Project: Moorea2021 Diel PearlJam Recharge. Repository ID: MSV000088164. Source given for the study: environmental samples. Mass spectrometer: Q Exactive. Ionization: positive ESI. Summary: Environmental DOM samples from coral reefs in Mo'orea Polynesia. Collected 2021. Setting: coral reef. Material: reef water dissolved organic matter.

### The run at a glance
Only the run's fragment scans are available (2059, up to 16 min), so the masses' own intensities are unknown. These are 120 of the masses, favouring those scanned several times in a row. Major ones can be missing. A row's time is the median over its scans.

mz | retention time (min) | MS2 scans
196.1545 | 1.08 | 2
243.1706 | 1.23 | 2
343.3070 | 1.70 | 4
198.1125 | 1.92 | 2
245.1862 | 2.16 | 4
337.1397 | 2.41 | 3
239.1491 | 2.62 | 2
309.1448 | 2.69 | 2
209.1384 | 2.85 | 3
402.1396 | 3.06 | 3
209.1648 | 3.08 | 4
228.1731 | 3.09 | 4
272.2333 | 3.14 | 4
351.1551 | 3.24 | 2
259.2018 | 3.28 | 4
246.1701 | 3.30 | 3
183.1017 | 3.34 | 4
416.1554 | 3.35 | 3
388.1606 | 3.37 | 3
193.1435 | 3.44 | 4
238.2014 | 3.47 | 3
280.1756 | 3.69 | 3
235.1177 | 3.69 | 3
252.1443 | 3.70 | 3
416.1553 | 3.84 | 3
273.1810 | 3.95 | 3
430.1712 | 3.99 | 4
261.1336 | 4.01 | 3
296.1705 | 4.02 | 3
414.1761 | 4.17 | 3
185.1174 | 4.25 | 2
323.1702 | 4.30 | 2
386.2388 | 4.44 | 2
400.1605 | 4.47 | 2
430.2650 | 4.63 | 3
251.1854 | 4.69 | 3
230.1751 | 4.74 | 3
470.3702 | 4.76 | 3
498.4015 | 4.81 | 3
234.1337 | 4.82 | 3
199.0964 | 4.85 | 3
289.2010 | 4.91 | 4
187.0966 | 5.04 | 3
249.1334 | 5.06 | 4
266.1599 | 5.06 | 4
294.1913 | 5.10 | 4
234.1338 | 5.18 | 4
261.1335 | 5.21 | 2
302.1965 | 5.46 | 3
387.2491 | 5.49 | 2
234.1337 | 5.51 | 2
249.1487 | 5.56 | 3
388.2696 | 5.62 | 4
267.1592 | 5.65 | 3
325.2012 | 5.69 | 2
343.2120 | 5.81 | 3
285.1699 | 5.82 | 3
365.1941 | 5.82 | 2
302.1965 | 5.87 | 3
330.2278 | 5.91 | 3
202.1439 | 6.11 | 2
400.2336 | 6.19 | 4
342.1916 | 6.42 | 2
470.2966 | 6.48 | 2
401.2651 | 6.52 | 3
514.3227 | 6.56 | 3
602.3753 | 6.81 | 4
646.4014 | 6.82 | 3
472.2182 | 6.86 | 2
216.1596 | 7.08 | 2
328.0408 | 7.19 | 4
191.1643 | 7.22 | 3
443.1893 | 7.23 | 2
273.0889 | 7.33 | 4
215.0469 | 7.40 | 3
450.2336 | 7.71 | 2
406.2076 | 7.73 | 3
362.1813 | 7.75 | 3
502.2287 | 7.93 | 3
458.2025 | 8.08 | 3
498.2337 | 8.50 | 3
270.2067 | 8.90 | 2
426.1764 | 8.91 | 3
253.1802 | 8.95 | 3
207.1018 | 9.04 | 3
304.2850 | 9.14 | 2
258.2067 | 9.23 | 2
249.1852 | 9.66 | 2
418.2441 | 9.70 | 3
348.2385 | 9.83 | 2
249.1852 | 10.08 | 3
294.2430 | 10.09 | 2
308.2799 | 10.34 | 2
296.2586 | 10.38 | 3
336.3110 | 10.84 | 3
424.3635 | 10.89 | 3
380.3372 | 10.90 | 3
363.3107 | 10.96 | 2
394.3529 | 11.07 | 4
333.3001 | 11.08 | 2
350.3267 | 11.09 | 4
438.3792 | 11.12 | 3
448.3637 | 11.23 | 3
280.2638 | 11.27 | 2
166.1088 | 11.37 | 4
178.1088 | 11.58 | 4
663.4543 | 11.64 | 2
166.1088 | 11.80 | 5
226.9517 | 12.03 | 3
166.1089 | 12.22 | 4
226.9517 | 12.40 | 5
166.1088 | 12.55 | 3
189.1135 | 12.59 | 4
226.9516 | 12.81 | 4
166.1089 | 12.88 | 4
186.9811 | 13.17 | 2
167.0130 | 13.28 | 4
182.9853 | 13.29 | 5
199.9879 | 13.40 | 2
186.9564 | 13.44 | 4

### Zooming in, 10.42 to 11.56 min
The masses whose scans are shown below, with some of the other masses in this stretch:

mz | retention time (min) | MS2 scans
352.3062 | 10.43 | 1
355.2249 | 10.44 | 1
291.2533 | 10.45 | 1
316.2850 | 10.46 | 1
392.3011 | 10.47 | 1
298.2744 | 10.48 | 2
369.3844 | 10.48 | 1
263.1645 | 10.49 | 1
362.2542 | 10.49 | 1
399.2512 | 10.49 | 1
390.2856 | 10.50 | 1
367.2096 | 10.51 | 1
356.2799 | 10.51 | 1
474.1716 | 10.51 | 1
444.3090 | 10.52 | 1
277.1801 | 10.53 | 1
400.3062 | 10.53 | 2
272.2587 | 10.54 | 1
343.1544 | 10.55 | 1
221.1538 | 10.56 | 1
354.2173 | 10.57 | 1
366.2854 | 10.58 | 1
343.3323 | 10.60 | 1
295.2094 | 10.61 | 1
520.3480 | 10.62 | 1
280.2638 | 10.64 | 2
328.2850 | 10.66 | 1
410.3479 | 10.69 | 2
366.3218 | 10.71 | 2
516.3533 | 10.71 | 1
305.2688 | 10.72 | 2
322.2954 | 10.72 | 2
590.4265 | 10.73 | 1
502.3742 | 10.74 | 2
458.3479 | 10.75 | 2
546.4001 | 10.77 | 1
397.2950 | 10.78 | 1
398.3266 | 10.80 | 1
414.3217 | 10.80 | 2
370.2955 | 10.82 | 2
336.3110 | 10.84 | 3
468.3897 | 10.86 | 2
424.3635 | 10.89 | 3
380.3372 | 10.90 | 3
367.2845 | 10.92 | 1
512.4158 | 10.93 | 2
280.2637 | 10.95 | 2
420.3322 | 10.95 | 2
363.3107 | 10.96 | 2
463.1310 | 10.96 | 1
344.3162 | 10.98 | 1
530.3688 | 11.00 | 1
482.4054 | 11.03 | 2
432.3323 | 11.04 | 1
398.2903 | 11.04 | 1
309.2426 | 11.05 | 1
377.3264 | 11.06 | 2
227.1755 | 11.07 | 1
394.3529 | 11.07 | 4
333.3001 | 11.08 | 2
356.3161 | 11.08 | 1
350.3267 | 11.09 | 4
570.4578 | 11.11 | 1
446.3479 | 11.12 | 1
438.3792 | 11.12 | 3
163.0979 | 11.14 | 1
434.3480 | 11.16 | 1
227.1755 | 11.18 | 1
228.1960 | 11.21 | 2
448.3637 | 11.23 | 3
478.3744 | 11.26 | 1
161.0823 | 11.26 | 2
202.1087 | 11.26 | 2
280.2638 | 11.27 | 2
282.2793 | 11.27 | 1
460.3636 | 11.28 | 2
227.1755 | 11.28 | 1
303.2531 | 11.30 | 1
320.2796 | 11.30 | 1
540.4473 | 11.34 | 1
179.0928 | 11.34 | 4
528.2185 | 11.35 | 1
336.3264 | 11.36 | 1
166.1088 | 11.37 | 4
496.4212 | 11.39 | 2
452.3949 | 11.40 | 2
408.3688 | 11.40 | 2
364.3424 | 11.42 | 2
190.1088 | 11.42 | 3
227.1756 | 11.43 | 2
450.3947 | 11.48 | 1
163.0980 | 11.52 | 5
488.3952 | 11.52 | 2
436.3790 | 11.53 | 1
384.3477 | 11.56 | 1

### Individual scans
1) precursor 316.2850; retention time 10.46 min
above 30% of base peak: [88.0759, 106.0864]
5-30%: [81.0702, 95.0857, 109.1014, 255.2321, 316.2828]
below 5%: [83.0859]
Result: Tentatively N,N-bis(2-hydroxyethyl)tetradecanamide, CCCCCCCCCCCCCC(=O)N(CCO)CCO or a related isomer (C18H37NO3, [M+H]+). Estimated probability 0.52. Likely class: Fatty Acyls.
Peaks:
81.0702 = C6H9+
83.0859 = C6H11+
88.0759 = C4H10NO+
95.0857 = C7H11+
106.0864 = C4H12NO2+
109.1014 = C8H13+
255.2321 = C16H31O2+ loss of C2H7NO
316.2828 = C18H38NO3+ (precursor)

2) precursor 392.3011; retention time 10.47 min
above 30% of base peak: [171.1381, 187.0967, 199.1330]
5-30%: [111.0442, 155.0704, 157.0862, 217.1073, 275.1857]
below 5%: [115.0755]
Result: Ion C20H42NO6+, likely [M+NH4]+ of C20H38O6; structure open. Estimated probability 0.96.
Peaks:
111.0442 = C6H7O2+
115.0755 = C6H11O2+
155.0704 = C8H11O3+
157.0862 = C8H13O3+
171.1381 = C10H19O2+
187.0967 = C9H15O4+
199.1330 = C11H19O3+
275.1857 = C14H27O5+ loss of C6H15NO

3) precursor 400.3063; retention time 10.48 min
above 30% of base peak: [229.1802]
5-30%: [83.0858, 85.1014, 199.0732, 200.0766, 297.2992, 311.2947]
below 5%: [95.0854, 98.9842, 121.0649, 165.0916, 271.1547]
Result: Ion C22H42NO5+, likely [M+NH4]+ of C22H38O5; structure open. Estimated probability 0.93.
Peaks:
83.0858 = C6H11+
85.1014 = C6H13+
95.0854 = C7H11+
121.0649 = C8H9O+
165.0916 = C10H13O2+
229.1802 = C13H25O3+ loss of C9H17NO2
271.1547 = C14H23O5+ loss of C8H19N
311.2947 = C20H39O2+ loss of C2H3NO3
Candidates for C22H38O5 [M+NH4]+, with the chance of each:
Triton X-45(n=4), CC(C)(C)CC(C)(C)c1ccc(OCCOCCOCCOCCO)cc1, p=0.11
not listed, p=0.89

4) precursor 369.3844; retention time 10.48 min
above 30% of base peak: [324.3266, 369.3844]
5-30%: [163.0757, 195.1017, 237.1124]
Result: [M+H]+ of C23H48N2O; probably Stearamidopropyl dimethylamine, CCCCCCCCCCCCCCCCCC(=O)NCCCN(C)C or a near isomer. Estimated probability 0.79.
Peaks:
324.3266 = C21H42NO+ loss of C2H7N
369.3844 = C23H49N2O+ (precursor)

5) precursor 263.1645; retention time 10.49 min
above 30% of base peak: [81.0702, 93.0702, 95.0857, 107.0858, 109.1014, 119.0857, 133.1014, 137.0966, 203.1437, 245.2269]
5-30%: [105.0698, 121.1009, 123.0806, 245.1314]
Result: Composition C16H23O3+; not identified further. Estimated probability 1.00.
Peaks:
81.0702 = C6H9+ loss of C10H14O3
93.0702 = C7H9+ loss of C9H14O3
95.0857 = C7H11+ loss of C9H12O3
105.0698 = C8H9+ loss of C8H14O3
107.0858 = C8H11+ loss of C8H12O3
109.1014 = C8H13+ loss of C8H10O3
119.0857 = C9H11+ loss of C7H12O3
121.1009 = C9H13+ loss of C7H10O3
123.0806 = C8H11O+ loss of C8H12O2
133.1014 = C10H13+ loss of C6H10O3
137.0966 = C9H13O+ loss of C7H10O2
203.1437 = C14H19O+ loss of C2H4O2

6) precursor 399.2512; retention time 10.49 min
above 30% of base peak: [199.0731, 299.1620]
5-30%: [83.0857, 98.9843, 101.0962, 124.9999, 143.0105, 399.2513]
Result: [M+H]+, C18H39O7P, CCCCOCCOP(=O)(OCCOCCCC)OCCOCCCC, Tri(butoxyethyl)phosphate [level 2].
Peaks:
83.0857 = C6H11+
98.9843 = H4O4P+
101.0962 = C6H13O+ (*CCOCCCC)
124.9999 = C2H6O4P+
143.0105 = C2H8O5P+
199.0731 = C6H16O5P+
299.1620 = C12H28O6P+ (*OP(=O)(OCCOCCCC)OCCOCCCC)
399.2513 = C18H40O7P+ (precursor)

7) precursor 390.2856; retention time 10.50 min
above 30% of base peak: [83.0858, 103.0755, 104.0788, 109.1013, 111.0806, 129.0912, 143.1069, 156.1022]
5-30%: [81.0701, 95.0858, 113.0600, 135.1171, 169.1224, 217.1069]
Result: Composition C20H40NO6+; not identified further. This scan alone may not settle the call. Estimated probability 0.91.
Peaks:
81.0701 = C6H9+
83.0858 = C6H11+
95.0858 = C7H11+
103.0755 = C5H11O2+
109.1013 = C8H13+
111.0806 = C7H11O+
113.0600 = C6H9O2+
129.0912 = C7H13O2+
135.1171 = C10H15+
143.1069 = C8H15O2+
156.1022 = C8H14NO2+
169.1224 = C10H17O2+
217.1069 = C10H17O5+ loss of C10H23NO

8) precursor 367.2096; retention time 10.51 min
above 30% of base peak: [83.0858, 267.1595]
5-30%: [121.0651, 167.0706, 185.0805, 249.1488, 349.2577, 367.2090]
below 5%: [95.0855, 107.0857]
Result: Ion C18H32NaO6+, likely [M+Na]+ of C18H32O6; structure open. Estimated probability 0.89. Likely class: Fatty Acyls. This ion alone may not settle the call.
Peaks:
83.0858 = C6H11+
95.0855 = C7H11+
107.0857 = C8H11+
121.0651 = C8H9O+
167.0706 = C9H11O3+
185.0805 = C9H13O4+ loss of C9H19NaO2
249.1488 = C15H21O3+
267.1595 = C15H23O4+
367.2090 = C18H32NaO6+ (precursor)

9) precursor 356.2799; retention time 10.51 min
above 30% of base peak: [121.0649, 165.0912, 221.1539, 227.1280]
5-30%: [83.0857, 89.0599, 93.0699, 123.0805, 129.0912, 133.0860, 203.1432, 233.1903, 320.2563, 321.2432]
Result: Ion C20H38NO4+, likely [M+NH4]+ of C20H34O4; structure open. Estimated probability 0.92. Likely class: Benzene and substituted derivatives.
Peaks:
83.0857 = C6H11+
93.0699 = C7H9+
121.0649 = C8H9O+
123.0805 = C8H11O+
129.0912 = C7H13O2+
165.0912 = C10H13O2+
227.1280 = C12H19O4+ loss of C8H19N
321.2432 = C20H33O3+ loss of H2O + NH3
Candidates for C20H34O4 [M+NH4]+, with the chance of each:
CC(C)(C)CC(C)(C)c1ccc(OCCOCCOCCO)cc1, p=0.49
not listed, p=0.51

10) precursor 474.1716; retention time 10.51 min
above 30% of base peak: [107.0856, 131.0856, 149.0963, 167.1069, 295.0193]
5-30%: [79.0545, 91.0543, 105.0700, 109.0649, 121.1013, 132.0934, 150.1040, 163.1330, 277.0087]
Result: Low-mass fragments fit 163.1330 C8H19O3+, 149.0963 C10H13O+, 131.0856 C10H11+, 121.1013 C9H13+, 109.0649 C7H9O+, 107.0856 C8H11+, 105.0700 C8H9+, 91.0543 C7H7+, 79.0545 C6H7+.

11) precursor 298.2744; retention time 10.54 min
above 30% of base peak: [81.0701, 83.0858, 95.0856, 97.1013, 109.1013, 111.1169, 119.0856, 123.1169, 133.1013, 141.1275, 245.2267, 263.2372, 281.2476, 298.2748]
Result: Comes out with scan 1, and the two masses fit one molecule, C18H37NO3, as [M+H]+ there and [M+H-H2O]+ here. That would make the ion C18H36NO2+.
Peaks:
81.0701 = C6H9+
83.0858 = C6H11+
95.0856 = C7H11+
97.1013 = C7H13+
109.1013 = C8H13+ loss of C10H23NO2
111.1169 = C8H15+ loss of C10H21NO2
119.0856 = C9H11+
123.1169 = C9H15+ loss of C9H21NO2
133.1013 = C10H13+
141.1275 = C9H17O+ loss of C9H19NO
245.2267 = C18H29+ loss of 2 H2O + NH3
263.2372 = C18H31O+ loss of H2O + NH3
281.2476 = C18H33O2+ loss of NH3
298.2748 = C18H36NO2+ (precursor)

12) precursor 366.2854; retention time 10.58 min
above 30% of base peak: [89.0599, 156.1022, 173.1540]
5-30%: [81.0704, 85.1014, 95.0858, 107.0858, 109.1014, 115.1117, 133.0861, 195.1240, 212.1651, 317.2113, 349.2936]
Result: Composition C18H40NO6+; not identified further. Estimated probability 0.96.
Peaks:
81.0704 = C6H9+
85.1014 = C6H13+
89.0599 = C4H9O2+
95.0858 = C7H11+
107.0858 = C8H11+
109.1014 = C8H13+
115.1117 = C7H15O+
133.0861 = C6H13O3+
156.1022 = C8H14NO2+
173.1540 = C10H21O2+ loss of C8H19NO4

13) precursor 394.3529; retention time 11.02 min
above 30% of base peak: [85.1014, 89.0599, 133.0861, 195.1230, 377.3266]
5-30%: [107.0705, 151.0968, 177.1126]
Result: Ion C21H48NO5+, likely [M+NH4]+ of C21H44O5; structure open. Estimated probability 0.94. Likely class: Organooxygen compounds.
Peaks:
85.1014 = C6H13+
107.0705 = C4H11O3+
151.0968 = C6H15O4+
195.1230 = C8H19O5+ loss of C13H29N
377.3266 = C21H45O5+ loss of NH3
Candidates for C21H44O5 [M+NH4]+, with the chance of each:
2-[2-[2-(2-tridecoxyethoxy)ethoxy]ethoxy]ethanol, CCCCCCCCCCCCCOCCOCCOCCOCCO, p=0.13
2-[2-[2-(2-tridecan-7-yloxyethoxy)ethoxy]ethoxy]ethanol, CCCCCCC(CCCCCC)OCCOCCOCCOCCO, p=0.06
CCCCCCCCCCCC(C)OCCOCCOCCOCCO (in silico), p=0.04
not listed, p=0.77

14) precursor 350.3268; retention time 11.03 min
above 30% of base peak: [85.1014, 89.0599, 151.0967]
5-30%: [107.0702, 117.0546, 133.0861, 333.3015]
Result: Ion C19H44NO4+, likely [M+NH4]+ of C19H40O4; structure open. Estimated probability 0.96.
Peaks:
85.1014 = C6H13+
107.0702 = C4H11O3+
117.0546 = C5H9O3+
151.0967 = C6H15O4+ loss of C13H29N
333.3015 = C19H41O4+ loss of NH3
Candidates for C19H40O4 [M+NH4]+, with the chance of each:
2-[2-(2-tridecoxyethoxy)ethoxy]ethanol, CCCCCCCCCCCCCOCCOCCOCCO, p=0.48
not listed, p=0.52

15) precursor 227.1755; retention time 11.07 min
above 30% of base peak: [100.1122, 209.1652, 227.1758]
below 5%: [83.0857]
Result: Composition C12H23N2O2+; not identified further. Estimated probability 1.00.
Peaks:
83.0857 = C6H11+ loss of C6H12N2O2
100.1122 = C6H14N+ loss of C6H9NO2
209.1652 = C12H21N2O+ loss of H2O
227.1758 = C12H23N2O2+ (precursor)

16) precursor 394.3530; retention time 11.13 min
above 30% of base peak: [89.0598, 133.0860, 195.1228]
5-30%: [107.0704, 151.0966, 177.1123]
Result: Ion C21H48NO5+, likely [M+NH4]+ of C21H44O5; structure open. Estimated probability 0.98.
Peaks:
107.0704 = C4H11O3+
151.0966 = C6H15O4+
195.1228 = C8H19O5+ loss of C13H29N
Candidates for C21H44O5 [M+NH4]+, with the chance of each:
2-[2-[2-(2-tridecoxyethoxy)ethoxy]ethoxy]ethanol, CCCCCCCCCCCCCOCCOCCOCCOCCO, p=0.13
2-[2-[2-(2-tridecan-7-yloxyethoxy)ethoxy]ethoxy]ethanol, CCCCCCC(CCCCCC)OCCOCCOCCOCCO, p=0.06
CCCCCCCCCCCC(C)OCCOCCOCCOCCO (in silico), p=0.04
not listed, p=0.77

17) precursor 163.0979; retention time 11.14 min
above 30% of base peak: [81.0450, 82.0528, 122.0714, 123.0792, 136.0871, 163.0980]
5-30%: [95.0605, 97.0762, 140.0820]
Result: Composition C8H11N4+; not identified further. Estimated probability 1.00.
Peaks:
81.0450 = C4H5N2+ loss of C4H6N2
95.0605 = C5H7N2+ loss of C3H4N2
97.0762 = C5H9N2+ loss of C3H2N2
122.0714 = C6H8N3+ loss of C2H3N
123.0792 = C6H9N3+•
136.0871 = C7H10N3+ loss of HCN
163.0980 = C8H11N4+ (precursor)

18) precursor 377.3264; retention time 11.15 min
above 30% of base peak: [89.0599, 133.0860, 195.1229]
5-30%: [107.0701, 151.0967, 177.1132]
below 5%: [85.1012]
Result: Comes out with scan 13, and the two masses fit one molecule, C21H44O5, as [M+NH4]+ there and [M+H]+ here. That would make the ion C21H45O5+.
Peaks:
85.1012 = C6H13+
107.0701 = C4H11O3+
151.0967 = C6H15O4+
195.1229 = C8H19O5+ loss of C13H26
Candidates for C21H44O5 [M+H]+, with the chance of each:
2-[2-[2-(2-tridecoxyethoxy)ethoxy]ethoxy]ethanol, CCCCCCCCCCCCCOCCOCCOCCOCCO, p=0.46
2-[2-[2-[2-(11-methyldodecoxy)ethoxy]ethoxy]ethoxy]ethanol, CC(C)CCCCCCCCCCOCCOCCOCCOCCO, p=0.03
not listed, p=0.51

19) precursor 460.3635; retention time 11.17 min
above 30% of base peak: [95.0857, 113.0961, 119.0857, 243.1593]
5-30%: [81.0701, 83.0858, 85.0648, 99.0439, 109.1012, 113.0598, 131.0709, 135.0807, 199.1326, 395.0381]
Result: Ion formula probably C25H50NO6+. Estimated probability 0.63.
Peaks:
81.0701 = C6H9+
83.0858 = C6H11+
85.0648 = C5H9O+
95.0857 = C7H11+
99.0439 = C5H7O2+
109.1012 = C8H13+
113.0598 = C6H9O2+
113.0961 = C7H13O+
119.0857 = C9H11+
131.0709 = C6H11O3+
135.0807 = C9H11O+
199.1326 = C11H19O3+
243.1593 = C13H23O4+

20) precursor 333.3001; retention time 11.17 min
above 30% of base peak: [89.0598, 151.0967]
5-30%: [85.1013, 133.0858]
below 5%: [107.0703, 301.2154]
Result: Elutes with scan 14, and together they fit one molecule, C19H40O4, as [M+NH4]+ there and [M+H]+ here. Tentatively 2-[2-(2-tridecoxyethoxy)ethoxy]ethanol, CCCCCCCCCCCCCOCCOCCOCCO or a related isomer (C19H40O4, [M+H]+). Estimated probability 0.60. Likely class: Organooxygen compounds.
Peaks:
85.1013 = C6H13+
107.0703 = C4H11O3+
151.0967 = C6H15O4+ loss of C13H26

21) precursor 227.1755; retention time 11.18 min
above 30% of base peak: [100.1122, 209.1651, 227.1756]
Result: Composition C12H23N2O2+; not identified further. Estimated probability 1.00.
Peaks:
100.1122 = C6H14N+ loss of C6H9NO2
209.1651 = C12H21N2O+ loss of H2O
227.1756 = C12H23N2O2+ (precursor)

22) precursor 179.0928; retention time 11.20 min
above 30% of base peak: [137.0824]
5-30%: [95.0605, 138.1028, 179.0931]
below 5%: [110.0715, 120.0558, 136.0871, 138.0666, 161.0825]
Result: Composition C8H11N4O+; not identified further. Estimated probability 0.96.
Peaks:
95.0605 = C5H7N2+ loss of C3H4N2O
110.0715 = C5H8N3+ loss of C3H3NO
120.0558 = C6H6N3+ loss of C2H5NO
136.0871 = C7H10N3+ loss of HNCO
137.0824 = C6H9N4+ loss of C2H2O
138.0666 = C6H8N3O+ loss of C2H3N
161.0825 = C8H9N4+ loss of H2O
179.0931 = C8H11N4O+ (precursor)

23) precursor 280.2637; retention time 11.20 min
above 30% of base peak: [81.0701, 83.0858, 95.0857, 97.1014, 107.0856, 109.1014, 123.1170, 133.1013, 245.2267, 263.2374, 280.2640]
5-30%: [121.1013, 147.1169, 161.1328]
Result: Composition C18H34NO+; not identified further. Estimated probability 0.99. Likely class: Fatty Acyls.
Peaks:
81.0701 = C6H9+ loss of C12H25NO
83.0858 = C6H11+ loss of C12H23NO
95.0857 = C7H11+ loss of C11H23NO
97.1014 = C7H13+ loss of C11H21NO
107.0856 = C8H11+ loss of C10H23NO
109.1014 = C8H13+ loss of C10H21NO
121.1013 = C9H13+ loss of C9H21NO
123.1170 = C9H15+ loss of C9H19NO
133.1013 = C10H13+
147.1169 = C11H15+
245.2267 = C18H29+ loss of H2O + NH3
263.2374 = C18H31O+ loss of NH3
280.2640 = C18H34NO+ (precursor)

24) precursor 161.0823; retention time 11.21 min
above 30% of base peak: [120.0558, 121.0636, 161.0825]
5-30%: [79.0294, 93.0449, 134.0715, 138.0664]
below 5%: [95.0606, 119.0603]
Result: Composition C8H9N4+; not identified further. Estimated probability 1.00.
Peaks:
79.0294 = C4H3N2+ loss of C4H6N2
93.0449 = C5H5N2+ loss of C3H4N2
95.0606 = C5H7N2+ loss of C3H2N2
119.0603 = C7H7N2+ loss of CH2N2
120.0558 = C6H6N3+ loss of C2H3N
121.0636 = C6H7N3+•
134.0715 = C7H8N3+ loss of HCN
161.0825 = C8H9N4+ (precursor)

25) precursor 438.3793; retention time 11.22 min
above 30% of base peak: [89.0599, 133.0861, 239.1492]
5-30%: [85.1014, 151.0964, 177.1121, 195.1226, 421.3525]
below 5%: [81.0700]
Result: Ion C23H52NO6+, likely [M+NH4]+ of C23H48O6; structure open. Estimated probability 0.97. Likely class: Organooxygen compounds.
Peaks:
81.0700 = C6H9+
85.1014 = C6H13+
151.0964 = C6H15O4+
195.1226 = C8H19O5+
239.1492 = C10H23O6+ loss of C13H29N
421.3525 = C23H49O6+ loss of NH3

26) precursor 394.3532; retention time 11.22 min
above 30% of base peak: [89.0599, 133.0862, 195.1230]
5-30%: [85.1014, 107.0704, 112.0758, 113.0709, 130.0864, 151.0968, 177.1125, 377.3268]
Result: Composition C21H48NO5+; not identified further. Estimated probability 1.00.
Peaks:
85.1014 = C6H13+
107.0704 = C4H11O3+
151.0968 = C6H15O4+
195.1230 = C8H19O5+ loss of C13H29N
377.3268 = C21H45O5+ loss of NH3

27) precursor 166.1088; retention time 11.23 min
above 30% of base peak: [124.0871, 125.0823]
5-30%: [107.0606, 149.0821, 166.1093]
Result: Composition C7H12N5+; not identified further. Estimated probability 1.00.
Peaks:
107.0606 = C6H7N2+ loss of CH5N3
124.0871 = C6H10N3+ loss of CH2N2
125.0823 = C5H9N4+ loss of C2H3N
149.0821 = C7H9N4+ loss of NH3
166.1093 = C7H12N5+ (precursor)

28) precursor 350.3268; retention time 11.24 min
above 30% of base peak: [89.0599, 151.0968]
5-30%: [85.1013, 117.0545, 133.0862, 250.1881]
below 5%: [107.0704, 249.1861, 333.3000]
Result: Appears at about the same time as scan 20, and together they fit one molecule, C19H40O4, as [M+H]+ there and [M+NH4]+ here. The ion is then C19H44NO4+.
Peaks:
85.1013 = C6H13+
107.0704 = C4H11O3+
117.0545 = C5H9O3+
151.0968 = C6H15O4+ loss of C13H29N
333.3000 = C19H41O4+ loss of NH3
Candidates for C19H40O4 [M+NH4]+, with the chance of each:
2-[2-(2-tridecoxyethoxy)ethoxy]ethanol, CCCCCCCCCCCCCOCCOCCOCCO, p=0.50
2-[2-(2-tridecan-2-yloxyethoxy)ethoxy]ethanol, CCCCCCCCCCCC(C)OCCOCCOCCO, p=0.09
not listed, p=0.41

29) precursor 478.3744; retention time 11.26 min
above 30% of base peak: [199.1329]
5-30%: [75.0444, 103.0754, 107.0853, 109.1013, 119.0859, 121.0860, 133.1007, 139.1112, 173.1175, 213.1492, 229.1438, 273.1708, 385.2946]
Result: Ion C25H52NO7+, likely [M+NH4]+ of C25H48O7; structure open. Estimated probability 0.89.
Peaks:
75.0444 = C3H7O2+
103.0754 = C5H11O2+
107.0853 = C8H11+
109.1013 = C8H13+
119.0859 = C9H11+
121.0860 = C5H13O3+
133.1007 = C10H13+
139.1112 = C9H15O+
173.1175 = C9H17O3+
199.1329 = C11H19O3+
213.1492 = C12H21O3+
229.1438 = C12H21O4+
385.2946 = C22H41O5+

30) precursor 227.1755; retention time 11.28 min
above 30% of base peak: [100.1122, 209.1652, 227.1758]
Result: Composition C12H23N2O2+; not identified further. Estimated probability 1.00.
Peaks:
100.1122 = C6H14N+ loss of C6H9NO2
209.1652 = C12H21N2O+ loss of H2O
227.1758 = C12H23N2O2+ (precursor)

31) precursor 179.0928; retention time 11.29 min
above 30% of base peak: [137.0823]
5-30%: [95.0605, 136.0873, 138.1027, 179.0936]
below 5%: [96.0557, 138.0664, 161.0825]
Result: Composition C8H11N4O+; not identified further. Estimated probability 1.00.
Peaks:
95.0605 = C5H7N2+ loss of C3H4N2O
96.0557 = C4H6N3+ loss of C4H5NO
136.0873 = C7H10N3+ loss of HNCO
137.0823 = C6H9N4+ loss of C2H2O
138.0664 = C6H8N3O+ loss of C2H3N
161.0825 = C8H9N4+ loss of H2O
179.0936 = C8H11N4O+ (precursor)

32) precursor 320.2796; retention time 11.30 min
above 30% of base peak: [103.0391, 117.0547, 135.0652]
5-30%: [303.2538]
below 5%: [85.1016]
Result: Tentatively methyl 2-(2-dodecoxyethoxy)acetate, CCCCCCCCCCCCOCCOCC(=O)OC or a related isomer (C17H34O4, [M+NH4]+). Estimated probability 0.50.
Peaks:
85.1016 = C6H13+
103.0391 = C4H7O3+
117.0547 = C5H9O3+
135.0652 = C5H11O4+ loss of C12H27N
303.2538 = C17H35O4+ loss of NH3
Candidates for C17H34O4 [M+NH4]+, with the chance of each:
methyl 2-(2-dodecoxyethoxy)acetate, CCCCCCCCCCCCOCCOCC(=O)OC, p=0.42
not listed, p=0.58

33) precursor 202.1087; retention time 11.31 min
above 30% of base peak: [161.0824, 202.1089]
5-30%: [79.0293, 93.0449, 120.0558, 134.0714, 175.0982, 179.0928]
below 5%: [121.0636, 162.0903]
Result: Composition C10H12N5+; not identified further. Estimated probability 0.99.
Peaks:
79.0293 = C4H3N2+ loss of C6H9N3
93.0449 = C5H5N2+ loss of C5H7N3
120.0558 = C6H6N3+ loss of C4H6N2
134.0714 = C7H8N3+ loss of C3H4N2
161.0824 = C8H9N4+ loss of C2H3N
175.0982 = C9H11N4+ loss of HCN
202.1089 = C10H12N5+ (precursor)

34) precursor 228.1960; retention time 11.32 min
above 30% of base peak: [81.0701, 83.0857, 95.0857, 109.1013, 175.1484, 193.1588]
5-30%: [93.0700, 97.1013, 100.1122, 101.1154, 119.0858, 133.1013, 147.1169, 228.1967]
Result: Composition C13H26NO2+; not identified further. Estimated probability 1.00. Likely class: Fatty Acyls.
Peaks:
81.0701 = C6H9+ loss of C7H17NO2
83.0857 = C6H11+ loss of C7H15NO2
93.0700 = C7H9+
95.0857 = C7H11+ loss of C6H15NO2
97.1013 = C7H13+ loss of C6H13NO2
100.1122 = C6H14N+ loss of C7H12O2
109.1013 = C8H13+ loss of C5H13NO2
119.0858 = C9H11+
133.1013 = C10H13+
147.1169 = C11H15+
175.1484 = C13H19+ loss of 2 H2O + NH3
193.1588 = C13H21O+ loss of H2O + NH3
228.1967 = C13H26NO2+ (precursor)

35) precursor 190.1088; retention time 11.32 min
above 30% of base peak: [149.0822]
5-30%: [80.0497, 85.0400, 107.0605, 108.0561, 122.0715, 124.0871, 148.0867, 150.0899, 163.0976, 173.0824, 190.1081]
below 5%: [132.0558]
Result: Composition C9H12N5+; not identified further. Estimated probability 0.99.
Peaks:
80.0497 = C5H6N+ loss of C4H6N4
107.0605 = C6H7N2+ loss of C3H5N3
108.0561 = C5H6N3+ loss of C4H6N2
122.0715 = C6H8N3+ loss of C3H4N2
124.0871 = C6H10N3+ loss of C3H2N2
132.0558 = C7H6N3+ loss of C2H6N2
148.0867 = C8H10N3+ loss of CH2N2
149.0822 = C7H9N4+ loss of C2H3N
163.0976 = C8H11N4+ loss of HCN
173.0824 = C9H9N4+ loss of NH3
190.1081 = C9H12N5+ (precursor)

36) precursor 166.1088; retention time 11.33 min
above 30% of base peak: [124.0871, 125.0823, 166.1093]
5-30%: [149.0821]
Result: Composition C7H12N5+; not identified further. Estimated probability 1.00.
Peaks:
124.0871 = C6H10N3+ loss of CH2N2
125.0823 = C5H9N4+ loss of C2H3N
149.0821 = C7H9N4+ loss of NH3
166.1093 = C7H12N5+ (precursor)

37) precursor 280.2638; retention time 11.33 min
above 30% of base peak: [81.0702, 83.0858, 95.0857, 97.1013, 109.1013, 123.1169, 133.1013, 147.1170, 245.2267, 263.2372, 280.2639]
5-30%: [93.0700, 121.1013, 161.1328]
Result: Composition C18H34NO+; not identified further. Estimated probability 0.99. Likely class: Fatty Acyls.
Peaks:
81.0702 = C6H9+ loss of C12H25NO
83.0858 = C6H11+ loss of C12H23NO
93.0700 = C7H9+ loss of C11H25NO
95.0857 = C7H11+ loss of C11H23NO
97.1013 = C7H13+ loss of C11H21NO
109.1013 = C8H13+ loss of C10H21NO
121.1013 = C9H13+ loss of C9H21NO
123.1169 = C9H15+ loss of C9H19NO
133.1013 = C10H13+
147.1170 = C11H15+
245.2267 = C18H29+ loss of H2O + NH3
263.2372 = C18H31O+ loss of NH3
280.2639 = C18H34NO+ (precursor)

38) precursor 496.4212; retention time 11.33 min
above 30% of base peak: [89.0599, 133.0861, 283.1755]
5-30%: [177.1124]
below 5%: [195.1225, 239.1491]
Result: Ion C26H58NO7+, likely [M+NH4]+ of C26H54O7; structure open. Estimated probability 0.92. Likely class: Organooxygen compounds.
Peaks:
195.1225 = C8H19O5+
239.1491 = C10H23O6+
283.1755 = C12H27O7+

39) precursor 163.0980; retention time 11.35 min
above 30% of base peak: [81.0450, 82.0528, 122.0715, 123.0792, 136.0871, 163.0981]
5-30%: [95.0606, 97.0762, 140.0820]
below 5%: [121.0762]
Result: Composition C8H11N4+; not identified further. Estimated probability 1.00.
Peaks:
81.0450 = C4H5N2+ loss of C4H6N2
95.0606 = C5H7N2+ loss of C3H4N2
97.0762 = C5H9N2+ loss of C3H2N2
121.0762 = C7H9N2+ loss of CH2N2
122.0715 = C6H8N3+ loss of C2H3N
123.0792 = C6H9N3+•
136.0871 = C7H10N3+ loss of HCN
163.0981 = C8H11N4+ (precursor)

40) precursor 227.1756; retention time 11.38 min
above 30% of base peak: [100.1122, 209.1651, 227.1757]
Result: Composition C12H23N2O2+; not identified further. Estimated probability 1.00.
Peaks:
100.1122 = C6H14N+ loss of C6H9NO2
209.1651 = C12H21N2O+ loss of H2O
227.1757 = C12H23N2O2+ (precursor)

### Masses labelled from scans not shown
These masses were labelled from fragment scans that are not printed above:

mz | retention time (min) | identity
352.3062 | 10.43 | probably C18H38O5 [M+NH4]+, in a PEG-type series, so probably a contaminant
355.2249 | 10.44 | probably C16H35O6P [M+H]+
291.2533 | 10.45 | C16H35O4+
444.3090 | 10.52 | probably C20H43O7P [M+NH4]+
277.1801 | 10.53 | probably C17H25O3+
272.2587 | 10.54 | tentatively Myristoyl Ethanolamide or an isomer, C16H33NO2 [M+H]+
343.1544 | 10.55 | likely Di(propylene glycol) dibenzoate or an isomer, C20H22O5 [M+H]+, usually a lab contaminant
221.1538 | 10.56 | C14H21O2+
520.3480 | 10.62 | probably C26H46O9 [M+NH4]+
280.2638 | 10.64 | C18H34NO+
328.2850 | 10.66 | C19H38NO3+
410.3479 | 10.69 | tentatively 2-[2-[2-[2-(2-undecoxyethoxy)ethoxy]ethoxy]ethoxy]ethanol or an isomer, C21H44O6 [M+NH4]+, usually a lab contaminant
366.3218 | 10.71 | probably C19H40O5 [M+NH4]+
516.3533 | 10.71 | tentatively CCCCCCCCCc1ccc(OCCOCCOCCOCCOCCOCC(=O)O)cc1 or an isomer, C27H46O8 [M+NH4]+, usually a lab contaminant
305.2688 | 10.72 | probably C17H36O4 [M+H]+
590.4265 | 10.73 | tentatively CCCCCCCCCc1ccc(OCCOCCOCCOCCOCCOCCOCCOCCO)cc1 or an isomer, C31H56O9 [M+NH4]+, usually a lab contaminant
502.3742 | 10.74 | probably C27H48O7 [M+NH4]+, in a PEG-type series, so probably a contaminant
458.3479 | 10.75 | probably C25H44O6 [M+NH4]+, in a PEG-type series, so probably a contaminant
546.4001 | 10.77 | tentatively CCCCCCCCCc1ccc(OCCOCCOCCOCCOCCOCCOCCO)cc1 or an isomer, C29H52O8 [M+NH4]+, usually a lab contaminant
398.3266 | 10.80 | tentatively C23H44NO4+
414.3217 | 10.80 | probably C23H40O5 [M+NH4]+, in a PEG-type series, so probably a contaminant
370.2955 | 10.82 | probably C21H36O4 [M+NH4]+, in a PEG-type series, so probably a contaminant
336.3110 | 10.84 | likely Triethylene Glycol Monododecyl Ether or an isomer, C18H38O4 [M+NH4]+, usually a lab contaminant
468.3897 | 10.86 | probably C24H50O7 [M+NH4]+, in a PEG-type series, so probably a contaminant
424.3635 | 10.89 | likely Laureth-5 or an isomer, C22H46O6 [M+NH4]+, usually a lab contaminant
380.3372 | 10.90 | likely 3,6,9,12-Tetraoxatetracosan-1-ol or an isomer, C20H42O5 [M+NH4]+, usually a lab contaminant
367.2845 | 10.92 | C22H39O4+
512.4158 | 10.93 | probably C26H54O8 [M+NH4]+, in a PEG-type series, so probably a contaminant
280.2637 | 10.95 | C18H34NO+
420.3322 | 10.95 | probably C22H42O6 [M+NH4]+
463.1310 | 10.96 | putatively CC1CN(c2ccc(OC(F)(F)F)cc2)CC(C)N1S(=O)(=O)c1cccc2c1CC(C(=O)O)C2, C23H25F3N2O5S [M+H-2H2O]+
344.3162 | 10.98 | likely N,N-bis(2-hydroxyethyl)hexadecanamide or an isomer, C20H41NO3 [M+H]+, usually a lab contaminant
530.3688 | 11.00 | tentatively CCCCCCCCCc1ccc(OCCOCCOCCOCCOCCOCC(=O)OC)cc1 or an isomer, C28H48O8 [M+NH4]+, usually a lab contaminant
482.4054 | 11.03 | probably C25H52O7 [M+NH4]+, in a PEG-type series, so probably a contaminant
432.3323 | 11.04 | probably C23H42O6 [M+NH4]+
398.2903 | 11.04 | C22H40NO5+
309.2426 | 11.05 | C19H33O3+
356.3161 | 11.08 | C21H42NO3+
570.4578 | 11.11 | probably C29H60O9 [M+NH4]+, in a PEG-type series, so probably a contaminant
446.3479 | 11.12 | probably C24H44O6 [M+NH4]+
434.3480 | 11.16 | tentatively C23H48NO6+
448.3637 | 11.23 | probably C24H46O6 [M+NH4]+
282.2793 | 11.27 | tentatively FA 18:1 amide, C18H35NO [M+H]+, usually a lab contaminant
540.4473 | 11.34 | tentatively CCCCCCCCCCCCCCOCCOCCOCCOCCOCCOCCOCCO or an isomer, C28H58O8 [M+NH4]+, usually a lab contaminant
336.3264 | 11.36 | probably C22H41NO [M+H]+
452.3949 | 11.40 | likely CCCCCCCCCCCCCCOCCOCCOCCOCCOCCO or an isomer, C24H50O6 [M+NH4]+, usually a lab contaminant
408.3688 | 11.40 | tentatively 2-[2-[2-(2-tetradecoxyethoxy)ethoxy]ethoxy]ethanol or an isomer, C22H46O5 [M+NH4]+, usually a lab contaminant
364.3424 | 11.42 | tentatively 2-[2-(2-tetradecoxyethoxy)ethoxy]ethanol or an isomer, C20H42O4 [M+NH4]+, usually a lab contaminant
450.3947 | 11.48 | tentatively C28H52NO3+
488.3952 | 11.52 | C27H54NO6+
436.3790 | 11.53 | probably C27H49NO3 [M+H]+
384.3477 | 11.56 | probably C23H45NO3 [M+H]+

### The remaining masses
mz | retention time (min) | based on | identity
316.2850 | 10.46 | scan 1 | tentatively N,N-bis(2-hydroxyethyl)tetradecanamide or an isomer, C18H37NO3 [M+H]+, usually a lab contaminant
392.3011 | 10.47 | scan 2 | probably C20H38O6 [M+NH4]+
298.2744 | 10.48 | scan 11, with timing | probably [M+H-H2O]+ of the molecule that gives 316.2850 (tentatively N,N-bis(2-hydroxyethyl)tetradecanamide or an isomer), usually a lab contaminant
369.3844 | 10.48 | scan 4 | likely Stearamidopropyl dimethylamine or an isomer, C23H48N2O [M+H]+, usually a lab contaminant
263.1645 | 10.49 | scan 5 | C16H23O3+
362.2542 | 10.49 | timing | probably [M+NH4]+ of the molecule that gives 367.2096 (C18H32O6)
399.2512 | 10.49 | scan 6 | putatively Tri(butoxyethyl)phosphate, C18H39O7P [M+H]+, usually a lab contaminant
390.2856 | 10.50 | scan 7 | probably C20H40NO6+
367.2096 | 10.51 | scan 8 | probably C18H32O6 [M+Na]+
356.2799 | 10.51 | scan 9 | probably C20H34O4 [M+NH4]+
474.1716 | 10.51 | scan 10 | unassigned
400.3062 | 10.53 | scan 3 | probably C22H38O5 [M+NH4]+
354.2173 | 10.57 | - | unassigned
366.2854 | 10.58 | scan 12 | C18H40NO6+
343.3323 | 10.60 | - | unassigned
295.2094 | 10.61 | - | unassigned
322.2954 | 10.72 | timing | probably [M+NH4]+ of the molecule that gives 305.2688 (C17H36O4)
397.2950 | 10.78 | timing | probably [M+H]+ of the molecule that gives 414.3217 (C23H40O5), in a PEG-type series, so probably a contaminant
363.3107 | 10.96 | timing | probably [M+H]+ of the molecule that gives 380.3372 (likely 3,6,9,12-Tetraoxatetracosan-1-ol or an isomer), usually a lab contaminant
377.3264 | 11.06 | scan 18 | probably C21H44O5 [M+H]+
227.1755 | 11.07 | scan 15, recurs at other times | C12H23N2O2+ (perhaps background, or a peak's tail)
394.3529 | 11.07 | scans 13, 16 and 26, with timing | probably [M+NH4]+ of the molecule that gives 377.3264 (C21H44O5)
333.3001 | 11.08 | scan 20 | tentatively 2-[2-(2-tridecoxyethoxy)ethoxy]ethanol or an isomer, C19H40O4 [M+H]+, usually a lab contaminant
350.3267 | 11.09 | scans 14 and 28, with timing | probably [M+NH4]+ of the molecule that gives 333.3001 (tentatively 2-[2-(2-tridecoxyethoxy)ethoxy]ethanol or an isomer), usually a lab contaminant
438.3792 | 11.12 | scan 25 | probably C23H48O6 [M+NH4]+, in a PEG-type series, so probably a contaminant
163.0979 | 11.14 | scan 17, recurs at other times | C8H11N4+ (perhaps background, or a peak's tail)
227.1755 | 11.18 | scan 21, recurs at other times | C12H23N2O2+ (perhaps background, or a peak's tail)
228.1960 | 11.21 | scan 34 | C13H26NO2+
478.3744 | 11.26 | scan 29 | probably C25H48O7 [M+NH4]+
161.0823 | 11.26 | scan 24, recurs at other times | C8H9N4+ (perhaps background, or a peak's tail)
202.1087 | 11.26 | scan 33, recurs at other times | C10H12N5+ (perhaps background, or a peak's tail)
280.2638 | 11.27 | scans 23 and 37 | C18H34NO+
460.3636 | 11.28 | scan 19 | tentatively C25H50NO6+
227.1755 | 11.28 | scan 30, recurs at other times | C12H23N2O2+ (perhaps background, or a peak's tail)
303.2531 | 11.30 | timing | probably [M+H]+ of the molecule that gives 320.2796 (tentatively methyl 2-(2-dodecoxyethoxy)acetate or an isomer), usually a lab contaminant
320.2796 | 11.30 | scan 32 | tentatively methyl 2-(2-dodecoxyethoxy)acetate or an isomer, C17H34O4 [M+NH4]+, usually a lab contaminant
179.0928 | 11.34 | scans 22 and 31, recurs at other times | C8H11N4O+ (perhaps background, or a peak's tail)
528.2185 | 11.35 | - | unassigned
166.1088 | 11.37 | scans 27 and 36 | C7H12N5+
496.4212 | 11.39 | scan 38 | probably C26H54O7 [M+NH4]+, in a PEG-type series, so probably a contaminant
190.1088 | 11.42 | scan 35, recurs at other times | C9H12N5+ (perhaps background, or a peak's tail)
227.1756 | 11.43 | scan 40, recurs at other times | C12H23N2O2+ (perhaps background, or a peak's tail)
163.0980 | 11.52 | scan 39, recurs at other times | C8H11N4+ (perhaps background, or a peak's tail)

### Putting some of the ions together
- At 10.46 min, 2 masses probably come from one molecule, tentatively N,N-bis(2-hydroxyethyl)tetradecanamide or an isomer (C18H37NO3), usually a lab contaminant: 316.2850 [M+H]+ and 298.2744 [M+H-H2O]+.
- At 10.51 min, 2 masses probably come from one molecule, C18H32O6: 367.2096 [M+Na]+ and 362.2542 [M+NH4]+.
- At 10.72 min, 2 masses probably come from one molecule, C17H36O4: 305.2688 [M+H]+ and 322.2954 [M+NH4]+.
- At 10.80 min, 2 masses probably come from one molecule, C23H40O5, in a PEG-type series, so probably a contaminant: 414.3217 [M+NH4]+ and 397.2950 [M+H]+.
- At 10.90 min, 2 masses probably come from one molecule, likely 3,6,9,12-Tetraoxatetracosan-1-ol or an isomer (C20H42O5), usually a lab contaminant: 380.3372 [M+NH4]+ and 363.3107 [M+H]+.
- At 11.06 min, 2 masses probably come from one molecule, C21H44O5: 377.3264 [M+H]+ and 394.3529 [M+NH4]+.
- At 11.08 min, 2 masses probably come from one molecule, tentatively 2-[2-(2-tridecoxyethoxy)ethoxy]ethanol or an isomer (C19H40O4), usually a lab contaminant: 333.3001 [M+H]+ and 350.3267 [M+NH4]+.
- At 11.30 min, 2 masses probably come from one molecule, tentatively methyl 2-(2-dodecoxyethoxy)acetate or an isomer (C17H34O4), usually a lab contaminant: 320.2796 [M+NH4]+ and 303.2531 [M+H]+.